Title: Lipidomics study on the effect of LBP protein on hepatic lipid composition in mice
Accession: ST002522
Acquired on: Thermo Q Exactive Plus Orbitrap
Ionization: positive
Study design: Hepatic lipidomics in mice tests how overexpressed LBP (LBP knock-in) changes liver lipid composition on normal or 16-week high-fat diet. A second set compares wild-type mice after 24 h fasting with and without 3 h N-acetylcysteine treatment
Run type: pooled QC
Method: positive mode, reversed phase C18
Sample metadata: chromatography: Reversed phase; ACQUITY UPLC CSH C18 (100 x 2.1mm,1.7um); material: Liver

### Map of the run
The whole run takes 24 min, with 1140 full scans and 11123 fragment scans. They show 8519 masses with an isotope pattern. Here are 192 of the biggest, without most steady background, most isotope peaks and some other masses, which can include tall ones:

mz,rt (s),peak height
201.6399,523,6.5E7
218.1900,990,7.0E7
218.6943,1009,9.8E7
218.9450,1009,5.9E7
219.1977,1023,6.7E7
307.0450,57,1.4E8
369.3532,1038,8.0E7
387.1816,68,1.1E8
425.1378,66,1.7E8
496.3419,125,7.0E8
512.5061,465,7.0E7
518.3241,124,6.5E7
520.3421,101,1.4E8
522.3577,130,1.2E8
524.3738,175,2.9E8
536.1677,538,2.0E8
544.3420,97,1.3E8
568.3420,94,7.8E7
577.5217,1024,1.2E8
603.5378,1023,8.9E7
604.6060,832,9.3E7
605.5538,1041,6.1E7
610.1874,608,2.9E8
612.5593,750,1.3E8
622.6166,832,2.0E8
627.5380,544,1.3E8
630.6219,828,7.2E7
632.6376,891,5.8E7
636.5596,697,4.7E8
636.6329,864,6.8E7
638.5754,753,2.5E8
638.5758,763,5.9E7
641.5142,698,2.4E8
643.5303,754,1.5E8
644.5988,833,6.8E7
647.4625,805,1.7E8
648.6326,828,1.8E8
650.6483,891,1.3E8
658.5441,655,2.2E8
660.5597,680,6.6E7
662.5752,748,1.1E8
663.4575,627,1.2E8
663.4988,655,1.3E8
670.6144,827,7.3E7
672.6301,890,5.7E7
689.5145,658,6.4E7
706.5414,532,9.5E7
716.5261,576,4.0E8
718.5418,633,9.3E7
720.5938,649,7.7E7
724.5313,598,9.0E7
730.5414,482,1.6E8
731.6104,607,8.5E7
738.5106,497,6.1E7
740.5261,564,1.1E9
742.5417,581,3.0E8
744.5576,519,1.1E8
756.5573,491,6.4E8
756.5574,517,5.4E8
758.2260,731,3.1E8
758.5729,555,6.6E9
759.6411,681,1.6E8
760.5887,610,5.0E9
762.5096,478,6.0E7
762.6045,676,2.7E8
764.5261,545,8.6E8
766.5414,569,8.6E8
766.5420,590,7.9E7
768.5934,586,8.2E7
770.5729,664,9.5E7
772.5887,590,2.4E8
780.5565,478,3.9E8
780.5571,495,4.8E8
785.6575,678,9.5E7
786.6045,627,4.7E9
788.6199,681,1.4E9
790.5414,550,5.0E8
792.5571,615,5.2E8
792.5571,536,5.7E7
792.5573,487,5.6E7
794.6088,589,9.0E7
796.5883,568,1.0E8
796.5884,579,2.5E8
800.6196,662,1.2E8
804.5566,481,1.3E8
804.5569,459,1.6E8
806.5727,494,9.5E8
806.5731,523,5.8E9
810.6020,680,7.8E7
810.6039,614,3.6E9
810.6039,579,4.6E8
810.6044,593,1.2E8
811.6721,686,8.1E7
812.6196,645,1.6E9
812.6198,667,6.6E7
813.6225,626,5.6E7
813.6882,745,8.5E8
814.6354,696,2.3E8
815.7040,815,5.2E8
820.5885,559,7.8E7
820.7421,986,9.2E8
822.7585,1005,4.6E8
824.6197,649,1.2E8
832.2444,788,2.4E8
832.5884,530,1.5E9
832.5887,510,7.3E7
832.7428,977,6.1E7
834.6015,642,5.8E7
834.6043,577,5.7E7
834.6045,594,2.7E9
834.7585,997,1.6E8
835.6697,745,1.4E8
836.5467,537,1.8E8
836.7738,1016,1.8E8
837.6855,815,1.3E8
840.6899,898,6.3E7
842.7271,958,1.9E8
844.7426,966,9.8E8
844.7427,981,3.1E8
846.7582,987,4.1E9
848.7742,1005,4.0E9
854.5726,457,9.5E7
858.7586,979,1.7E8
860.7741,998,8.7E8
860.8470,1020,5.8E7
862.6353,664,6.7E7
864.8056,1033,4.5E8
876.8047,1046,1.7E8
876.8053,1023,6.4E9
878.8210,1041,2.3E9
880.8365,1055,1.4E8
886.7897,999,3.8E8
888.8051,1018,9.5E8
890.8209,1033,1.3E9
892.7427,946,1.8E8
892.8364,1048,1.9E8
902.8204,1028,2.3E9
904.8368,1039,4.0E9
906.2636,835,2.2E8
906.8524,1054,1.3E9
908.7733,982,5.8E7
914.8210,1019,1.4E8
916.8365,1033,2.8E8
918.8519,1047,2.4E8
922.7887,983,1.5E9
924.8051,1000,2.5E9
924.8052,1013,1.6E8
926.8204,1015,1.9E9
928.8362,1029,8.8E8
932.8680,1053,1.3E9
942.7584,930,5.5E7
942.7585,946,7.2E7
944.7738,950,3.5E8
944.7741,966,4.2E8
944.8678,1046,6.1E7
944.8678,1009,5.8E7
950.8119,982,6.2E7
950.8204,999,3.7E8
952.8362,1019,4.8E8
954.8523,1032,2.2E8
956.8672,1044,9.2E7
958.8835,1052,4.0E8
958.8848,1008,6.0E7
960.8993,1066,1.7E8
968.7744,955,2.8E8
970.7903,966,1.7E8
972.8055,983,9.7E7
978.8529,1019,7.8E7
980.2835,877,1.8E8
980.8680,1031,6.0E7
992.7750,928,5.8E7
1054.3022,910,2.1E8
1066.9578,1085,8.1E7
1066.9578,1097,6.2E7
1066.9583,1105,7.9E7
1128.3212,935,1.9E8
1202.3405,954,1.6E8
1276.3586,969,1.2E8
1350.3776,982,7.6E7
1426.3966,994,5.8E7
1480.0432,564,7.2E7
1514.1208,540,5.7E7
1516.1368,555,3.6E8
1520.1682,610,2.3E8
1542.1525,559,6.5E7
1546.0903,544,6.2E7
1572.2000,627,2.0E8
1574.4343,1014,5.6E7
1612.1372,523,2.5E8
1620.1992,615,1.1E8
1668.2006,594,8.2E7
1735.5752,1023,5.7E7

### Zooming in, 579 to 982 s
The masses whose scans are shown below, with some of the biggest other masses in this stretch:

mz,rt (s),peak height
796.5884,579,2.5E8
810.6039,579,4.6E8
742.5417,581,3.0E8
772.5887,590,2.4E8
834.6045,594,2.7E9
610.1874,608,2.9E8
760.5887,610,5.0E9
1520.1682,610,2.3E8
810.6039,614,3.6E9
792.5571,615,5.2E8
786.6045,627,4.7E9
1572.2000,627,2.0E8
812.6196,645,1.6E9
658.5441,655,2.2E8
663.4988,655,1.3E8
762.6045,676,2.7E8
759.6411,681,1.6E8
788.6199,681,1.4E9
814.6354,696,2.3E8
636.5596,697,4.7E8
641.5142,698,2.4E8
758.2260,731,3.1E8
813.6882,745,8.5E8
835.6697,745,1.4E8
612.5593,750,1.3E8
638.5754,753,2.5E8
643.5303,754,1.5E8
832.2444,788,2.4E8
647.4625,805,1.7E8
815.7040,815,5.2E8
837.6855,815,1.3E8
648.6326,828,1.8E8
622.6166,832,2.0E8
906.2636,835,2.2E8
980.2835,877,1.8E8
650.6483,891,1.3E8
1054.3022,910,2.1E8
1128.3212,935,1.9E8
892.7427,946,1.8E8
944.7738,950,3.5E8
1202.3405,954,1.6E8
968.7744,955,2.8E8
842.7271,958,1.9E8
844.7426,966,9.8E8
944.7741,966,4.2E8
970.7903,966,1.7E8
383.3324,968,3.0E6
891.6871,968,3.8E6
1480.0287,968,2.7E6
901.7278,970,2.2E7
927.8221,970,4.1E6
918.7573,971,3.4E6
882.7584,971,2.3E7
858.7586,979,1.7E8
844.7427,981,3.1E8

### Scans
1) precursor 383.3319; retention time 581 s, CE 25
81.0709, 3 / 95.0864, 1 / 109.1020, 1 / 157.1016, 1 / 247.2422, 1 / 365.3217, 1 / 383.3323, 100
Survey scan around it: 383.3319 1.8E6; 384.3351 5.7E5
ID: [M+H]+ of C27H42O; best candidate, uncertain: 3,5-cholestadien-7-one, CC(C)CCCC(C)C1CCC2C3C(=O)C=C4C=CCCC4(C)C3CCC12C.
Chance of each structure:
- 3,5-cholestadien-7-one, CC(C)CCCC(C)C1CCC2C3C(=O)C=C4C=CCCC4(C)C3CCC12C as [M+H]+: 0.51
- CC(C)CCCC(C)C1CCC2C3=CC=C4CC(=O)CCC4(C)C3CCC21C as [M+H]+: 0.13
- 7-Oxocholesterol, CC(C)CCCC(C)C1CCC2C3C(=O)C=C4CC(O)CCC4(C)C3CCC12C as [M+H-H2O]+: 0.04
- CC(C)CCCC(C)C1CCC2C3C(C=O)=C4C=CCCC4(C)C3CCC12C as [M+H]+: 0.04
- something else: 0.28
Fragment ions:
- m/z 81.0709 C6H9+
- m/z 95.0864 C7H11+
- m/z 109.1020 C8H13+
- m/z 157.1016 C12H13+
- m/z 383.3323 precursor

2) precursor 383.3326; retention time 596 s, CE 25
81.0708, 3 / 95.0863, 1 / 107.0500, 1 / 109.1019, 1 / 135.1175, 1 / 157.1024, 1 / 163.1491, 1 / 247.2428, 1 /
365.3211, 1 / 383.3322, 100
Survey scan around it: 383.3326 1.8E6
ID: [M+H]+ of C27H42O; best candidate, uncertain: 3,5-cholestadien-7-one, CC(C)CCCC(C)C1CCC2C3C(=O)C=C4C=CCCC4(C)C3CCC12C.
Chance of each structure:
- 3,5-cholestadien-7-one, CC(C)CCCC(C)C1CCC2C3C(=O)C=C4C=CCCC4(C)C3CCC12C as [M+H]+: 0.51
- CC(C)CCCC(C)C1CCC2C3=CC=C4CC(=O)CCC4(C)C3CCC21C as [M+H]+: 0.13
- 7-Oxocholesterol, CC(C)CCCC(C)C1CCC2C3C(=O)C=C4CC(O)CCC4(C)C3CCC12C as [M+H-H2O]+: 0.04
- CC(C)CCCC(C)C1CCC2C3C(C=O)=C4C=CCCC4(C)C3CCC12C as [M+H]+: 0.04
- something else: 0.28
Fragment ions:
- m/z 81.0708 C6H9+
- m/z 95.0863 C7H11+
- m/z 107.0500 C7H7O+
- m/z 109.1019 C8H13+
- m/z 135.1175 C10H15+
- m/z 157.1024 C12H13+
- m/z 163.1491 C12H19+
- m/z 383.3322 precursor

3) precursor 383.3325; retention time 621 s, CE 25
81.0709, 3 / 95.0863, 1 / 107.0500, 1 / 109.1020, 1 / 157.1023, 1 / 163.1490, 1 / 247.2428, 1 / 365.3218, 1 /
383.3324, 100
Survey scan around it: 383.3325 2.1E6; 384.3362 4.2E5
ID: [M+H]+ of C27H42O; best candidate, uncertain: 3,5-cholestadien-7-one, CC(C)CCCC(C)C1CCC2C3C(=O)C=C4C=CCCC4(C)C3CCC12C.
Chance of each structure:
- 3,5-cholestadien-7-one, CC(C)CCCC(C)C1CCC2C3C(=O)C=C4C=CCCC4(C)C3CCC12C as [M+H]+: 0.51
- CC(C)CCCC(C)C1CCC2C3=CC=C4CC(=O)CCC4(C)C3CCC21C as [M+H]+: 0.13
- 7-Oxocholesterol, CC(C)CCCC(C)C1CCC2C3C(=O)C=C4CC(O)CCC4(C)C3CCC12C as [M+H-H2O]+: 0.04
- CC(C)CCCC(C)C1CCC2C3C(C=O)=C4C=CCCC4(C)C3CCC12C as [M+H]+: 0.04
- something else: 0.28
Fragment ions:
- m/z 81.0709 C6H9+
- m/z 95.0863 C7H11+
- m/z 107.0500 C7H7O+
- m/z 109.1020 C8H13+
- m/z 157.1023 C12H13+
- m/z 163.1490 C12H19+
- m/z 383.3324 precursor

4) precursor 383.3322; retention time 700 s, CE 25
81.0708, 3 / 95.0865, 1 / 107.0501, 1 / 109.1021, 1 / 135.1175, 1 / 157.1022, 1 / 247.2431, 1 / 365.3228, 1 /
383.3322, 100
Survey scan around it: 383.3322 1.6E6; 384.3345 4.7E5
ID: [M+H]+ of C27H42O; best candidate, uncertain: 3,5-cholestadien-7-one, CC(C)CCCC(C)C1CCC2C3C(=O)C=C4C=CCCC4(C)C3CCC12C.
Chance of each structure:
- 3,5-cholestadien-7-one, CC(C)CCCC(C)C1CCC2C3C(=O)C=C4C=CCCC4(C)C3CCC12C as [M+H]+: 0.51
- CC(C)CCCC(C)C1CCC2C3=CC=C4CC(=O)CCC4(C)C3CCC21C as [M+H]+: 0.13
- 7-Oxocholesterol, CC(C)CCCC(C)C1CCC2C3C(=O)C=C4CC(O)CCC4(C)C3CCC12C as [M+H-H2O]+: 0.04
- CC(C)CCCC(C)C1CCC2C3C(C=O)=C4C=CCCC4(C)C3CCC12C as [M+H]+: 0.04
- something else: 0.28
Fragment ions:
- m/z 81.0708 C6H9+
- m/z 95.0865 C7H11+
- m/z 107.0501 C7H7O+
- m/z 109.1021 C8H13+
- m/z 135.1175 C10H15+
- m/z 157.1022 C12H13+
- m/z 247.2431 C18H31+
- m/z 365.3228 C27H41+
- m/z 383.3322 precursor

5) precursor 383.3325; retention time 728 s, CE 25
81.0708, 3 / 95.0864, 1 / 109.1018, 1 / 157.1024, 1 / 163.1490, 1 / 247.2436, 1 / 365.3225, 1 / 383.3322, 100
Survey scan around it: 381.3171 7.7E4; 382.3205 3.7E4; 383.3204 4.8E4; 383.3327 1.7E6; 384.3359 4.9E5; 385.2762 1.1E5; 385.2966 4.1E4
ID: [M+H]+ of C27H42O; best candidate, uncertain: 3,5-cholestadien-7-one, CC(C)CCCC(C)C1CCC2C3C(=O)C=C4C=CCCC4(C)C3CCC12C.
Chance of each structure:
- 3,5-cholestadien-7-one, CC(C)CCCC(C)C1CCC2C3C(=O)C=C4C=CCCC4(C)C3CCC12C as [M+H]+: 0.51
- CC(C)CCCC(C)C1CCC2C3=CC=C4CC(=O)CCC4(C)C3CCC21C as [M+H]+: 0.13
- 7-Oxocholesterol, CC(C)CCCC(C)C1CCC2C3C(=O)C=C4CC(O)CCC4(C)C3CCC12C as [M+H-H2O]+: 0.04
- CC(C)CCCC(C)C1CCC2C3C(C=O)=C4C=CCCC4(C)C3CCC12C as [M+H]+: 0.04
- something else: 0.28
Fragment ions:
- m/z 81.0708 C6H9+
- m/z 95.0864 C7H11+
- m/z 109.1018 C8H13+
- m/z 157.1024 C12H13+
- m/z 163.1490 C12H19+
- m/z 247.2436 C18H31+
- m/z 365.3225 C27H41+
- m/z 383.3322 precursor

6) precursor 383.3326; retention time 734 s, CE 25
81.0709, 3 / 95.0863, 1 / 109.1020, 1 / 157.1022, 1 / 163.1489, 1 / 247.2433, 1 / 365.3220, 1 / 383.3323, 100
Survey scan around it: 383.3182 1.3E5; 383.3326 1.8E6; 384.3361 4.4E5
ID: [M+H]+ of C27H42O; best candidate, uncertain: 3,5-cholestadien-7-one, CC(C)CCCC(C)C1CCC2C3C(=O)C=C4C=CCCC4(C)C3CCC12C. Likely class: Steroids and steroid derivatives.
Chance of each structure:
- 3,5-cholestadien-7-one, CC(C)CCCC(C)C1CCC2C3C(=O)C=C4C=CCCC4(C)C3CCC12C as [M+H]+: 0.51
- CC(C)CCCC(C)C1CCC2C3=CC=C4CC(=O)CCC4(C)C3CCC21C as [M+H]+: 0.13
- 7-Oxocholesterol, CC(C)CCCC(C)C1CCC2C3C(=O)C=C4CC(O)CCC4(C)C3CCC12C as [M+H-H2O]+: 0.04
- CC(C)CCCC(C)C1CCC2C3C(C=O)=C4C=CCCC4(C)C3CCC12C as [M+H]+: 0.04
- something else: 0.28
Fragment ions:
- m/z 81.0709 C6H9+
- m/z 95.0863 C7H11+
- m/z 109.1020 C8H13+
- m/z 157.1022 C12H13+
- m/z 163.1489 C12H19+
- m/z 247.2433 C18H31+
- m/z 365.3220 C27H41+
- m/z 383.3323 precursor

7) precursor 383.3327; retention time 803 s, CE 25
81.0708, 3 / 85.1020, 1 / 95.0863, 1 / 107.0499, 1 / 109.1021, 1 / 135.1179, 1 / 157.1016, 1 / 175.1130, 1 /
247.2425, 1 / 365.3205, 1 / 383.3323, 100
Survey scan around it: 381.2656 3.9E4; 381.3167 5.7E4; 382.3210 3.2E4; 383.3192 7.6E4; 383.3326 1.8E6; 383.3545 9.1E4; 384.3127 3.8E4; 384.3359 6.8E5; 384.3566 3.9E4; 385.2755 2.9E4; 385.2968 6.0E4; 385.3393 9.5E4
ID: [M+H]+ of C27H42O; best candidate, uncertain: 3,5-cholestadien-7-one, CC(C)CCCC(C)C1CCC2C3C(=O)C=C4C=CCCC4(C)C3CCC12C. Likely class: Steroids and steroid derivatives.
Chance of each structure:
- 3,5-cholestadien-7-one, CC(C)CCCC(C)C1CCC2C3C(=O)C=C4C=CCCC4(C)C3CCC12C as [M+H]+: 0.50
- CC(C)CCCC(C)C1CCC2C3=CC=C4CC(=O)CCC4(C)C3CCC21C as [M+H]+: 0.13
- 7-Oxocholesterol, CC(C)CCCC(C)C1CCC2C3C(=O)C=C4CC(O)CCC4(C)C3CCC12C as [M+H-H2O]+: 0.04
- CC(C)CCCC(C)C1CCC2C3C(C=O)=C4C=CCCC4(C)C3CCC12C as [M+H]+: 0.04
- something else: 0.29
Fragment ions:
- m/z 81.0708 C6H9+
- m/z 85.1020 C6H13+
- m/z 95.0863 C7H11+
- m/z 107.0499 C7H7O+
- m/z 109.1021 C8H13+
- m/z 135.1179 C10H15+
- m/z 157.1016 C12H13+
- m/z 175.1130 C12H15O+
- m/z 383.3323 precursor

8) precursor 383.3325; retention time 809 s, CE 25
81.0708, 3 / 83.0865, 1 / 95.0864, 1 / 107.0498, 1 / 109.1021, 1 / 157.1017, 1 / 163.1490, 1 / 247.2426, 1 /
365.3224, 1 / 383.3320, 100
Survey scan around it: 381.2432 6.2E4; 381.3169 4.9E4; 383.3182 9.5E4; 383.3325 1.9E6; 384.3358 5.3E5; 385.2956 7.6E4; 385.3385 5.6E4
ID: [M+H]+ of C27H42O; best candidate, uncertain: 3,5-cholestadien-7-one, CC(C)CCCC(C)C1CCC2C3C(=O)C=C4C=CCCC4(C)C3CCC12C.
Chance of each structure:
- 3,5-cholestadien-7-one, CC(C)CCCC(C)C1CCC2C3C(=O)C=C4C=CCCC4(C)C3CCC12C as [M+H]+: 0.51
- CC(C)CCCC(C)C1CCC2C3=CC=C4CC(=O)CCC4(C)C3CCC21C as [M+H]+: 0.13
- 7-Oxocholesterol, CC(C)CCCC(C)C1CCC2C3C(=O)C=C4CC(O)CCC4(C)C3CCC12C as [M+H-H2O]+: 0.04
- CC(C)CCCC(C)C1CCC2C3C(C=O)=C4C=CCCC4(C)C3CCC12C as [M+H]+: 0.04
- something else: 0.28
Fragment ions:
- m/z 81.0708 C6H9+
- m/z 83.0865 C6H11+
- m/z 95.0864 C7H11+
- m/z 107.0498 C7H7O+
- m/z 109.1021 C8H13+
- m/z 157.1017 C12H13+
- m/z 163.1490 C12H19+
- m/z 365.3224 C27H41+
- m/z 383.3320 precursor

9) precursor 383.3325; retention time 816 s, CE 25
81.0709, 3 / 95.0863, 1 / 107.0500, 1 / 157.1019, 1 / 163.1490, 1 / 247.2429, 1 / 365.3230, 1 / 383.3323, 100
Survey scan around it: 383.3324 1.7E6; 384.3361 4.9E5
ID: Ion formula C27H43O+; adduct and structure open. Likely class: Steroids and steroid derivatives.
Fragment ions:
- m/z 81.0709 C6H9+
- m/z 95.0863 C7H11+
- m/z 107.0500 C7H7O+
- m/z 157.1019 C12H13+
- m/z 163.1490 C12H19+
- m/z 365.3230 C27H41+
- m/z 383.3323 precursor

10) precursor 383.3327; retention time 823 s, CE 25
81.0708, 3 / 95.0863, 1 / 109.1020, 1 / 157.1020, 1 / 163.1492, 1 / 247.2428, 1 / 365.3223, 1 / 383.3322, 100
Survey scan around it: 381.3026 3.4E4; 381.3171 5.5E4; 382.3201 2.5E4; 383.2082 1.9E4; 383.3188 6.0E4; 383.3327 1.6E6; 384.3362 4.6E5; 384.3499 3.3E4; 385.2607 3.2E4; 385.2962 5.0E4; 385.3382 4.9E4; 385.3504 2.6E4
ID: [M+H]+ of C27H42O; best candidate, uncertain: 3,5-cholestadien-7-one, CC(C)CCCC(C)C1CCC2C3C(=O)C=C4C=CCCC4(C)C3CCC12C.
Chance of each structure:
- 3,5-cholestadien-7-one, CC(C)CCCC(C)C1CCC2C3C(=O)C=C4C=CCCC4(C)C3CCC12C as [M+H]+: 0.51
- CC(C)CCCC(C)C1CCC2C3=CC=C4CC(=O)CCC4(C)C3CCC21C as [M+H]+: 0.13
- 7-Oxocholesterol, CC(C)CCCC(C)C1CCC2C3C(=O)C=C4CC(O)CCC4(C)C3CCC12C as [M+H-H2O]+: 0.04
- CC(C)CCCC(C)C1CCC2C3C(C=O)=C4C=CCCC4(C)C3CCC12C as [M+H]+: 0.04
- something else: 0.28
Fragment ions:
- m/z 81.0708 C6H9+
- m/z 95.0863 C7H11+
- m/z 109.1020 C8H13+
- m/z 157.1020 C12H13+
- m/z 163.1492 C12H19+
- m/z 365.3223 C27H41+
- m/z 383.3322 precursor

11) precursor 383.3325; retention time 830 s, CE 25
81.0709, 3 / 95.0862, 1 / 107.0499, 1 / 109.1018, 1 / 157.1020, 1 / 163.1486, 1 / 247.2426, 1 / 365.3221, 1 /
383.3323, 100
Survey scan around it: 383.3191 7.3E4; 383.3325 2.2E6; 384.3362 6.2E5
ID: Ion formula C27H43O+; adduct and structure open. Likely class: Steroids and steroid derivatives.
Fragment ions:
- m/z 81.0709 C6H9+
- m/z 95.0862 C7H11+
- m/z 107.0499 C7H7O+
- m/z 109.1018 C8H13+
- m/z 157.1020 C12H13+
- m/z 163.1486 C12H19+
- m/z 365.3221 C27H41+
- m/z 383.3323 precursor

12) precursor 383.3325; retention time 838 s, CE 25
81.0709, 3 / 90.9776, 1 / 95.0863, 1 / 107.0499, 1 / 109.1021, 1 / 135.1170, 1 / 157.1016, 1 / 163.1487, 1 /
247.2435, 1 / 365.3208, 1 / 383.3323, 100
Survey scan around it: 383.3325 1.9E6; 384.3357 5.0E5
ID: [M+H]+ of C27H42O; best candidate, uncertain: 3,5-cholestadien-7-one, CC(C)CCCC(C)C1CCC2C3C(=O)C=C4C=CCCC4(C)C3CCC12C.
Chance of each structure:
- 3,5-cholestadien-7-one, CC(C)CCCC(C)C1CCC2C3C(=O)C=C4C=CCCC4(C)C3CCC12C as [M+H]+: 0.51
- CC(C)CCCC(C)C1CCC2C3=CC=C4CC(=O)CCC4(C)C3CCC21C as [M+H]+: 0.13
- 7-Oxocholesterol, CC(C)CCCC(C)C1CCC2C3C(=O)C=C4CC(O)CCC4(C)C3CCC12C as [M+H-H2O]+: 0.04
- CC(C)CCCC(C)C1CCC2C3C(C=O)=C4C=CCCC4(C)C3CCC12C as [M+H]+: 0.04
- something else: 0.28
Fragment ions:
- m/z 81.0709 C6H9+
- m/z 95.0863 C7H11+
- m/z 107.0499 C7H7O+
- m/z 109.1021 C8H13+
- m/z 135.1170 C10H15+
- m/z 157.1016 C12H13+
- m/z 163.1487 C12H19+
- m/z 247.2435 C18H31+
- m/z 383.3323 precursor

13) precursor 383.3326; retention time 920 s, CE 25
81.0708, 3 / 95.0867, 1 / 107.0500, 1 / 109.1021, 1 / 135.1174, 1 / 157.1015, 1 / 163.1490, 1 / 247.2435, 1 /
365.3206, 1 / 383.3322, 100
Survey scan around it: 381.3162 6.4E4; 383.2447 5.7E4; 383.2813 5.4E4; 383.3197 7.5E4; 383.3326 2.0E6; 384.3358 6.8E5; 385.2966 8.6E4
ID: [M+H]+ of C27H42O; best candidate, uncertain: 3,5-cholestadien-7-one, CC(C)CCCC(C)C1CCC2C3C(=O)C=C4C=CCCC4(C)C3CCC12C.
Chance of each structure:
- 3,5-cholestadien-7-one, CC(C)CCCC(C)C1CCC2C3C(=O)C=C4C=CCCC4(C)C3CCC12C as [M+H]+: 0.51
- CC(C)CCCC(C)C1CCC2C3=CC=C4CC(=O)CCC4(C)C3CCC21C as [M+H]+: 0.13
- 7-Oxocholesterol, CC(C)CCCC(C)C1CCC2C3C(=O)C=C4CC(O)CCC4(C)C3CCC12C as [M+H-H2O]+: 0.04
- CC(C)CCCC(C)C1CCC2C3C(C=O)=C4C=CCCC4(C)C3CCC12C as [M+H]+: 0.04
- something else: 0.28
Fragment ions:
- m/z 81.0708 C6H9+
- m/z 95.0867 C7H11+
- m/z 107.0500 C7H7O+
- m/z 109.1021 C8H13+
- m/z 135.1174 C10H15+
- m/z 163.1490 C12H19+
- m/z 247.2435 C18H31+
- m/z 383.3322 precursor

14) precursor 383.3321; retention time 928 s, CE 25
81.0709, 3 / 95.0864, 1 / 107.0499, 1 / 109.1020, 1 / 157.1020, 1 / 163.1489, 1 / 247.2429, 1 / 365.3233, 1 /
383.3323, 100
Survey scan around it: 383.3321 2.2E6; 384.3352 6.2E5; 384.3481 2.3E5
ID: Ion formula C27H43O+; adduct and structure open.
Fragment ions:
- m/z 81.0709 C6H9+
- m/z 95.0864 C7H11+
- m/z 107.0499 C7H7O+
- m/z 109.1020 C8H13+
- m/z 157.1020 C12H13+
- m/z 163.1489 C12H19+
- m/z 365.3233 C27H41+
- m/z 383.3323 precursor

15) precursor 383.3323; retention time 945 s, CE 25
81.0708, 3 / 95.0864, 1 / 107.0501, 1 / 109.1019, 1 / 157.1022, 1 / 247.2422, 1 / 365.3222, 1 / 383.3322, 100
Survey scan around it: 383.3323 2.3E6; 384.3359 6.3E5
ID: [M+H]+ of C27H42O; best candidate, uncertain: 3,5-cholestadien-7-one, CC(C)CCCC(C)C1CCC2C3C(=O)C=C4C=CCCC4(C)C3CCC12C.
Chance of each structure:
- 3,5-cholestadien-7-one, CC(C)CCCC(C)C1CCC2C3C(=O)C=C4C=CCCC4(C)C3CCC12C as [M+H]+: 0.51
- CC(C)CCCC(C)C1CCC2C3=CC=C4CC(=O)CCC4(C)C3CCC21C as [M+H]+: 0.13
- 7-Oxocholesterol, CC(C)CCCC(C)C1CCC2C3C(=O)C=C4CC(O)CCC4(C)C3CCC12C as [M+H-H2O]+: 0.04
- CC(C)CCCC(C)C1CCC2C3C(C=O)=C4C=CCCC4(C)C3CCC12C as [M+H]+: 0.04
- something else: 0.28
Fragment ions:
- m/z 81.0708 C6H9+
- m/z 95.0864 C7H11+
- m/z 107.0501 C7H7O+
- m/z 109.1019 C8H13+
- m/z 157.1022 C12H13+
- m/z 365.3222 C27H41+
- m/z 383.3322 precursor

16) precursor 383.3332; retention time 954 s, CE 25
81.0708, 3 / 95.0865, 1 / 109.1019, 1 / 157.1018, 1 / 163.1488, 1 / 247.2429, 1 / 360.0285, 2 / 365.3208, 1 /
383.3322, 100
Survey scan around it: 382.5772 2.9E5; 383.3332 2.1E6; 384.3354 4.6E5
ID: Likely formula C27H42O ([M+H]+, ion C27H43O+).
Chance of each structure:
- 3,5-cholestadien-7-one, CC(C)CCCC(C)C1CCC2C3C(=O)C=C4C=CCCC4(C)C3CCC12C as [M+H]+: 0.51
- CC(C)CCCC(C)C1CCC2C3=CC=C4CC(=O)CCC4(C)C3CCC21C as [M+H]+: 0.13
- 7-Oxocholesterol, CC(C)CCCC(C)C1CCC2C3C(=O)C=C4CC(O)CCC4(C)C3CCC12C as [M+H-H2O]+: 0.04
- CC(C)CCCC(C)C1CCC2C3C(C=O)=C4C=CCCC4(C)C3CCC12C as [M+H]+: 0.04
- something else: 0.28
Fragment ions:
- m/z 81.0708 C6H9+
- m/z 95.0865 C7H11+
- m/z 109.1019 C8H13+
- m/z 157.1018 C12H13+
- m/z 163.1488 C12H19+
- m/z 383.3322 precursor

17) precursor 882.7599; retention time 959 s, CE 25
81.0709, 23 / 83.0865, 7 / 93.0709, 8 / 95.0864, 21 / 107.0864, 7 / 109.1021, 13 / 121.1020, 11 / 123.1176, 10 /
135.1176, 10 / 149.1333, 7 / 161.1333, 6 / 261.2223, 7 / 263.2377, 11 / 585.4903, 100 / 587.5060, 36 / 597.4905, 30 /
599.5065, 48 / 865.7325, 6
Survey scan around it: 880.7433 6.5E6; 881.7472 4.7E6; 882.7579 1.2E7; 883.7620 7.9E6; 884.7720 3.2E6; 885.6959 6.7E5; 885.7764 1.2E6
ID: [M+NH4]+ of TG 53:6, C56H96O6 (rule-based lipid annotation).
Fragment ions:
- m/z 81.0709 C6H9+
- m/z 83.0865 C6H11+
- m/z 93.0709 C7H9+
- m/z 95.0864 C7H11+
- m/z 107.0864 C8H11+
- m/z 109.1021 C8H13+
- m/z 121.1020 C9H13+
- m/z 123.1176 C9H15+
- m/z 135.1176 C10H15+
- m/z 149.1333 C11H17+
- m/z 161.1333 C12H17+
- m/z 585.4903 C38H65O4+
- m/z 587.5060 C38H67O4+
- m/z 597.4905 C39H65O4+
- m/z 599.5065 C39H67O4+
- m/z 865.7325 C56H97O6+

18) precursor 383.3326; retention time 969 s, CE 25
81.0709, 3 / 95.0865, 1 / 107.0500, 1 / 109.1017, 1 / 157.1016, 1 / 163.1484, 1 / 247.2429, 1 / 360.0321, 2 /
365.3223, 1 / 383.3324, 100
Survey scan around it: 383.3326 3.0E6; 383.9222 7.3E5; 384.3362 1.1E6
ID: [M+H]+ of C27H42O; best candidate, uncertain: 3,5-cholestadien-7-one, CC(C)CCCC(C)C1CCC2C3C(=O)C=C4C=CCCC4(C)C3CCC12C.
Chance of each structure:
- 3,5-cholestadien-7-one, CC(C)CCCC(C)C1CCC2C3C(=O)C=C4C=CCCC4(C)C3CCC12C as [M+H]+: 0.50
- CC(C)CCCC(C)C1CCC2C3=CC=C4CC(=O)CCC4(C)C3CCC21C as [M+H]+: 0.13
- 7-Oxocholesterol, CC(C)CCCC(C)C1CCC2C3C(=O)C=C4CC(O)CCC4(C)C3CCC12C as [M+H-H2O]+: 0.04
- CC(C)CCCC(C)C1CCC2C3C(C=O)=C4C=CCCC4(C)C3CCC12C as [M+H]+: 0.04
- something else: 0.29
Fragment ions:
- m/z 81.0709 C6H9+
- m/z 95.0865 C7H11+
- m/z 107.0500 C7H7O+
- m/z 109.1017 C8H13+
- m/z 157.1016 C12H13+
- m/z 365.3223 C27H41+
- m/z 383.3324 precursor

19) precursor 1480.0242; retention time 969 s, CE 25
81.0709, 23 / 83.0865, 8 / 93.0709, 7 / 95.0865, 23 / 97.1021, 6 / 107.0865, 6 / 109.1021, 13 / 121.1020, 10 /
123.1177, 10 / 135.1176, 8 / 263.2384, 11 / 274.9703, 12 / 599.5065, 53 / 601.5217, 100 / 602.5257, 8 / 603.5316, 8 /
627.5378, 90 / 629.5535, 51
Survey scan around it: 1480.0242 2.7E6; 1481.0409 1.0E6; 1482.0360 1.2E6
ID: Best ion formula, uncertain: C83H149O17P2+. Some main peaks are unassigned, so the spectrum may be mixed.

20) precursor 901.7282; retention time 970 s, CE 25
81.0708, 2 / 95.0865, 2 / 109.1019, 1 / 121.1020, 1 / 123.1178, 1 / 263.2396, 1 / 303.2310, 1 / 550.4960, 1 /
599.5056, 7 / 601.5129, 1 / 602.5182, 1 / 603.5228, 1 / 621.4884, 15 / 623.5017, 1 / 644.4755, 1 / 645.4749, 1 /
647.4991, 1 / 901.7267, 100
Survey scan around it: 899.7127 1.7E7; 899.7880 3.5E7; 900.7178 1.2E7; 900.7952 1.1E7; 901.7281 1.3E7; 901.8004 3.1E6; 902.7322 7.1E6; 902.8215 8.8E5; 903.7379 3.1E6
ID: By mass alone: 123.1178 C9H15+, 109.1019 C8H13+, 95.0865 C7H11+, 81.0708 C6H9+.

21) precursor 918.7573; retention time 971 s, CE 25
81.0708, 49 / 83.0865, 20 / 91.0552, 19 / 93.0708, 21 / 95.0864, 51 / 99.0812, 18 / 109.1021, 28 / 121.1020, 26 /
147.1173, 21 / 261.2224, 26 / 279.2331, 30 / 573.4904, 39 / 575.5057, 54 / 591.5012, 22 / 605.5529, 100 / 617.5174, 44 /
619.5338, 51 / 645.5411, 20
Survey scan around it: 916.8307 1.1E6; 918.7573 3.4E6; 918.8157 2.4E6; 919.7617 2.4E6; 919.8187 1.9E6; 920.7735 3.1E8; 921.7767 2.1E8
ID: Best ion formula, uncertain: C59H100NO6+.
Fragment ions:
- m/z 81.0708 C6H9+
- m/z 83.0865 C6H11+
- m/z 91.0552 C7H7+
- m/z 93.0708 C7H9+
- m/z 95.0864 C7H11+
- m/z 99.0812 C6H11O+
- m/z 109.1021 C8H13+
- m/z 121.1020 C9H13+
- m/z 147.1173 C11H15+
- m/z 279.2331 C18H31O2+
- m/z 573.4904 C37H65O4+
- m/z 591.5012 C37H67O5+
- m/z 617.5174 C39H69O5+
- m/z 619.5338 C39H71O5+

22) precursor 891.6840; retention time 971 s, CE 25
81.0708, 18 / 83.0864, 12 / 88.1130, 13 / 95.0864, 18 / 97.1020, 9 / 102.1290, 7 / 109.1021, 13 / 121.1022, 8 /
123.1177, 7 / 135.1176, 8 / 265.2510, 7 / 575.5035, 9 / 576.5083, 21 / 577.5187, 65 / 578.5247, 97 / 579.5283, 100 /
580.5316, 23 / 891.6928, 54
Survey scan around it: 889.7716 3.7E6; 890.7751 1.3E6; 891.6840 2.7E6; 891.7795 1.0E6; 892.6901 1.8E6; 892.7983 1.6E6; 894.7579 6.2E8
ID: Ion formula C55H96KO6+; adduct and structure open. This ion alone may not settle the call.

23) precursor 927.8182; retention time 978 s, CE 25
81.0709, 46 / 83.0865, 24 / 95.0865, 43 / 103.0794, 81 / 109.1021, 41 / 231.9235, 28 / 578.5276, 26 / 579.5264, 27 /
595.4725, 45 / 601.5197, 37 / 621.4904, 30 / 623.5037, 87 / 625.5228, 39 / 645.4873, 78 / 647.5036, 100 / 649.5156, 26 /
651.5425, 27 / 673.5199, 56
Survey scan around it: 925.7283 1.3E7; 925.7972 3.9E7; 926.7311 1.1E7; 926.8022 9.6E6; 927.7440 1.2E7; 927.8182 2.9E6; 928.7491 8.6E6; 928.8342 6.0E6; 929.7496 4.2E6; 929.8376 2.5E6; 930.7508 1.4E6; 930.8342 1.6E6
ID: Best ion formula, uncertain: C58H107N2O6+. This ion alone may not settle the call. The spectrum may be mixed.
Fragment ions:
- m/z 81.0709 C6H9+
- m/z 83.0865 C6H11+
- m/z 95.0865 C7H11+
- m/z 109.1021 C8H13+
- m/z 595.4725 C34H63N2O6+
- m/z 601.5197 C34H69N2O6+
- m/z 621.4904 C36H65N2O6+
- m/z 623.5037 C36H67N2O6+
- m/z 645.4873 C38H65N2O6+
- m/z 647.5036 C38H67N2O6+
- m/z 673.5199 C40H69N2O6+

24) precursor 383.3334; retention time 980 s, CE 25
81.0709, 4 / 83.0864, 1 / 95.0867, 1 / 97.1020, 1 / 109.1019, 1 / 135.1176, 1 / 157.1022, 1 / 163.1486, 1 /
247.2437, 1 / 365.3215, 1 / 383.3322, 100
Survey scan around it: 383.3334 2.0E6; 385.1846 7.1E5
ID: [M+H]+ of C27H42O; best candidate, uncertain: 3,5-cholestadien-7-one, CC(C)CCCC(C)C1CCC2C3C(=O)C=C4C=CCCC4(C)C3CCC12C.
Chance of each structure:
- 3,5-cholestadien-7-one, CC(C)CCCC(C)C1CCC2C3C(=O)C=C4C=CCCC4(C)C3CCC12C as [M+H]+: 0.51
- CC(C)CCCC(C)C1CCC2C3=CC=C4CC(=O)CCC4(C)C3CCC21C as [M+H]+: 0.13
- 7-Oxocholesterol, CC(C)CCCC(C)C1CCC2C3C(=O)C=C4CC(O)CCC4(C)C3CCC12C as [M+H-H2O]+: 0.04
- CC(C)CCCC(C)C1CCC2C3C(C=O)=C4C=CCCC4(C)C3CCC12C as [M+H]+: 0.04
- something else: 0.28
Fragment ions:
- m/z 81.0709 C6H9+
- m/z 83.0864 C6H11+
- m/z 95.0867 C7H11+
- m/z 97.1020 C7H13+
- m/z 109.1019 C8H13+
- m/z 135.1176 C10H15+
- m/z 157.1022 C12H13+
- m/z 163.1486 C12H19+
- m/z 247.2437 C18H31+
- m/z 383.3322 precursor

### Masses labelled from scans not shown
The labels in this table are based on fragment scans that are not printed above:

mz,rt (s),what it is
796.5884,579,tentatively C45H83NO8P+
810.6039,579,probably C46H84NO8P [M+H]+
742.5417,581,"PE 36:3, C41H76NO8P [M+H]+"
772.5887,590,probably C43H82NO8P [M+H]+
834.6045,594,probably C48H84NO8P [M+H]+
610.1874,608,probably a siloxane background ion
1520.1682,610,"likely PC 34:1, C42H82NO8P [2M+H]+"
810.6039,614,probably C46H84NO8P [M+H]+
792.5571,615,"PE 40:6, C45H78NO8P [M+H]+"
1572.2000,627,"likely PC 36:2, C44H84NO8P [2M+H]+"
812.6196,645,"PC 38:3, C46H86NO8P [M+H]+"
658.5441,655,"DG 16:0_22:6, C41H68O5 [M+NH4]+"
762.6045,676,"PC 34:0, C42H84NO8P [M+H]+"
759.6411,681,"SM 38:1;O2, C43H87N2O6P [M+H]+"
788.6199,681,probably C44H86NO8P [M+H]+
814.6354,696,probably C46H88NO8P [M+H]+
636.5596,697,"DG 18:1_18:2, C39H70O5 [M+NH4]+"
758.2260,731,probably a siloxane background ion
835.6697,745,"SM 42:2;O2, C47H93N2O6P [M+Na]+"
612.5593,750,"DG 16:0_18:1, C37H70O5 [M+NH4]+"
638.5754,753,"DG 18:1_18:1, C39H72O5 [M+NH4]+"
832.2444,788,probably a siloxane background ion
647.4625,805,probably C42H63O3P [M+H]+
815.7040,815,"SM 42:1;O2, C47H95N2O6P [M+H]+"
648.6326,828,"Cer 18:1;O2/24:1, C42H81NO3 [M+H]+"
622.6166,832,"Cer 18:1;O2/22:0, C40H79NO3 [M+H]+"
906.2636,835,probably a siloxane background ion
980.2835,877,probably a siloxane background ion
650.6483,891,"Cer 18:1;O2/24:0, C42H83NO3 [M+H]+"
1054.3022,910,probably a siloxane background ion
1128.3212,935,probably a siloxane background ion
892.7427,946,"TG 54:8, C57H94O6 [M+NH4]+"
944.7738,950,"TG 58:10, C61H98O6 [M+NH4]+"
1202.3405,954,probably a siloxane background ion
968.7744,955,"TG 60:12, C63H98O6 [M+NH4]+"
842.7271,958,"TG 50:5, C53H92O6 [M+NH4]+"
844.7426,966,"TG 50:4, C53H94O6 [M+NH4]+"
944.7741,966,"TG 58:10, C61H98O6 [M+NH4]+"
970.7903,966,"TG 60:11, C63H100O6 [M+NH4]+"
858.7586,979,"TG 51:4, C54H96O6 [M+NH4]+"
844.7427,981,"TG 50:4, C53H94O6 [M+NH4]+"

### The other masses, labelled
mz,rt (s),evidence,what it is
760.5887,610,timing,probably [M+H]+ of the molecule that gives 1520.1682 (likely PC 34:1)
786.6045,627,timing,probably [M+H]+ of the molecule that gives 1572.2000 (likely PC 36:2)
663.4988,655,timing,probably [M+Na]+ of the molecule that gives 658.5441 (DG 16:0_22:6)
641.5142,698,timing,probably [M+Na]+ of the molecule that gives 636.5596 (DG 18:1_18:2)
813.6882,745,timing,probably [M+H]+ of the molecule that gives 835.6697 (SM 42:2;O2)
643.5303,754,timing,probably [M+Na]+ of the molecule that gives 638.5754 (DG 18:1_18:1)
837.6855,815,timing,probably [M+Na]+ of the molecule that gives 815.7040 (SM 42:1;O2)
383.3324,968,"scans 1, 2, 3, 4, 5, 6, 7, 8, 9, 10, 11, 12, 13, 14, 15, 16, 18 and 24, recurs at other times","tentatively 3,5-cholestadien-7-one, C27H42O [M+H]+ (perhaps background, or a peak's tail)"
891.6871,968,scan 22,probably C55H96KO6+
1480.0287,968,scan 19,tentatively C83H149O17P2+ (the spectrum may be mixed)
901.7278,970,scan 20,unknown
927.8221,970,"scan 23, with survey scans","probably an isotope peak of 926.8178, and not the ion that its scan alone suggests"
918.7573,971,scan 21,tentatively C59H100NO6+
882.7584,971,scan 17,"TG 53:6, C56H96O6 [M+NH4]+"

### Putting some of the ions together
- At 610 s, 2 masses probably come from one molecule, likely PC 34:1 (C42H82NO8P): 1520.1682 [2M+H]+ and 760.5887 [M+H]+.
- At 627 s, 2 masses probably come from one molecule, likely PC 36:2 (C44H84NO8P): 1572.2000 [2M+H]+ and 786.6045 [M+H]+.
- At 655 s, 2 masses probably come from one molecule, DG 16:0_22:6 (C41H68O5): 658.5441 [M+NH4]+ and 663.4988 [M+Na]+.
- At 697 s, 2 masses probably come from one molecule, DG 18:1_18:2 (C39H70O5): 636.5596 [M+NH4]+ and 641.5142 [M+Na]+.
- At 745 s, 2 masses probably come from one molecule, SM 42:2;O2 (C47H93N2O6P): 835.6697 [M+Na]+ and 813.6882 [M+H]+.
- At 753 s, 2 masses probably come from one molecule, DG 18:1_18:1 (C39H72O5): 638.5754 [M+NH4]+ and 643.5303 [M+Na]+.
- At 815 s, 2 masses probably come from one molecule, SM 42:1;O2 (C47H95N2O6P): 815.7040 [M+H]+ and 837.6855 [M+Na]+.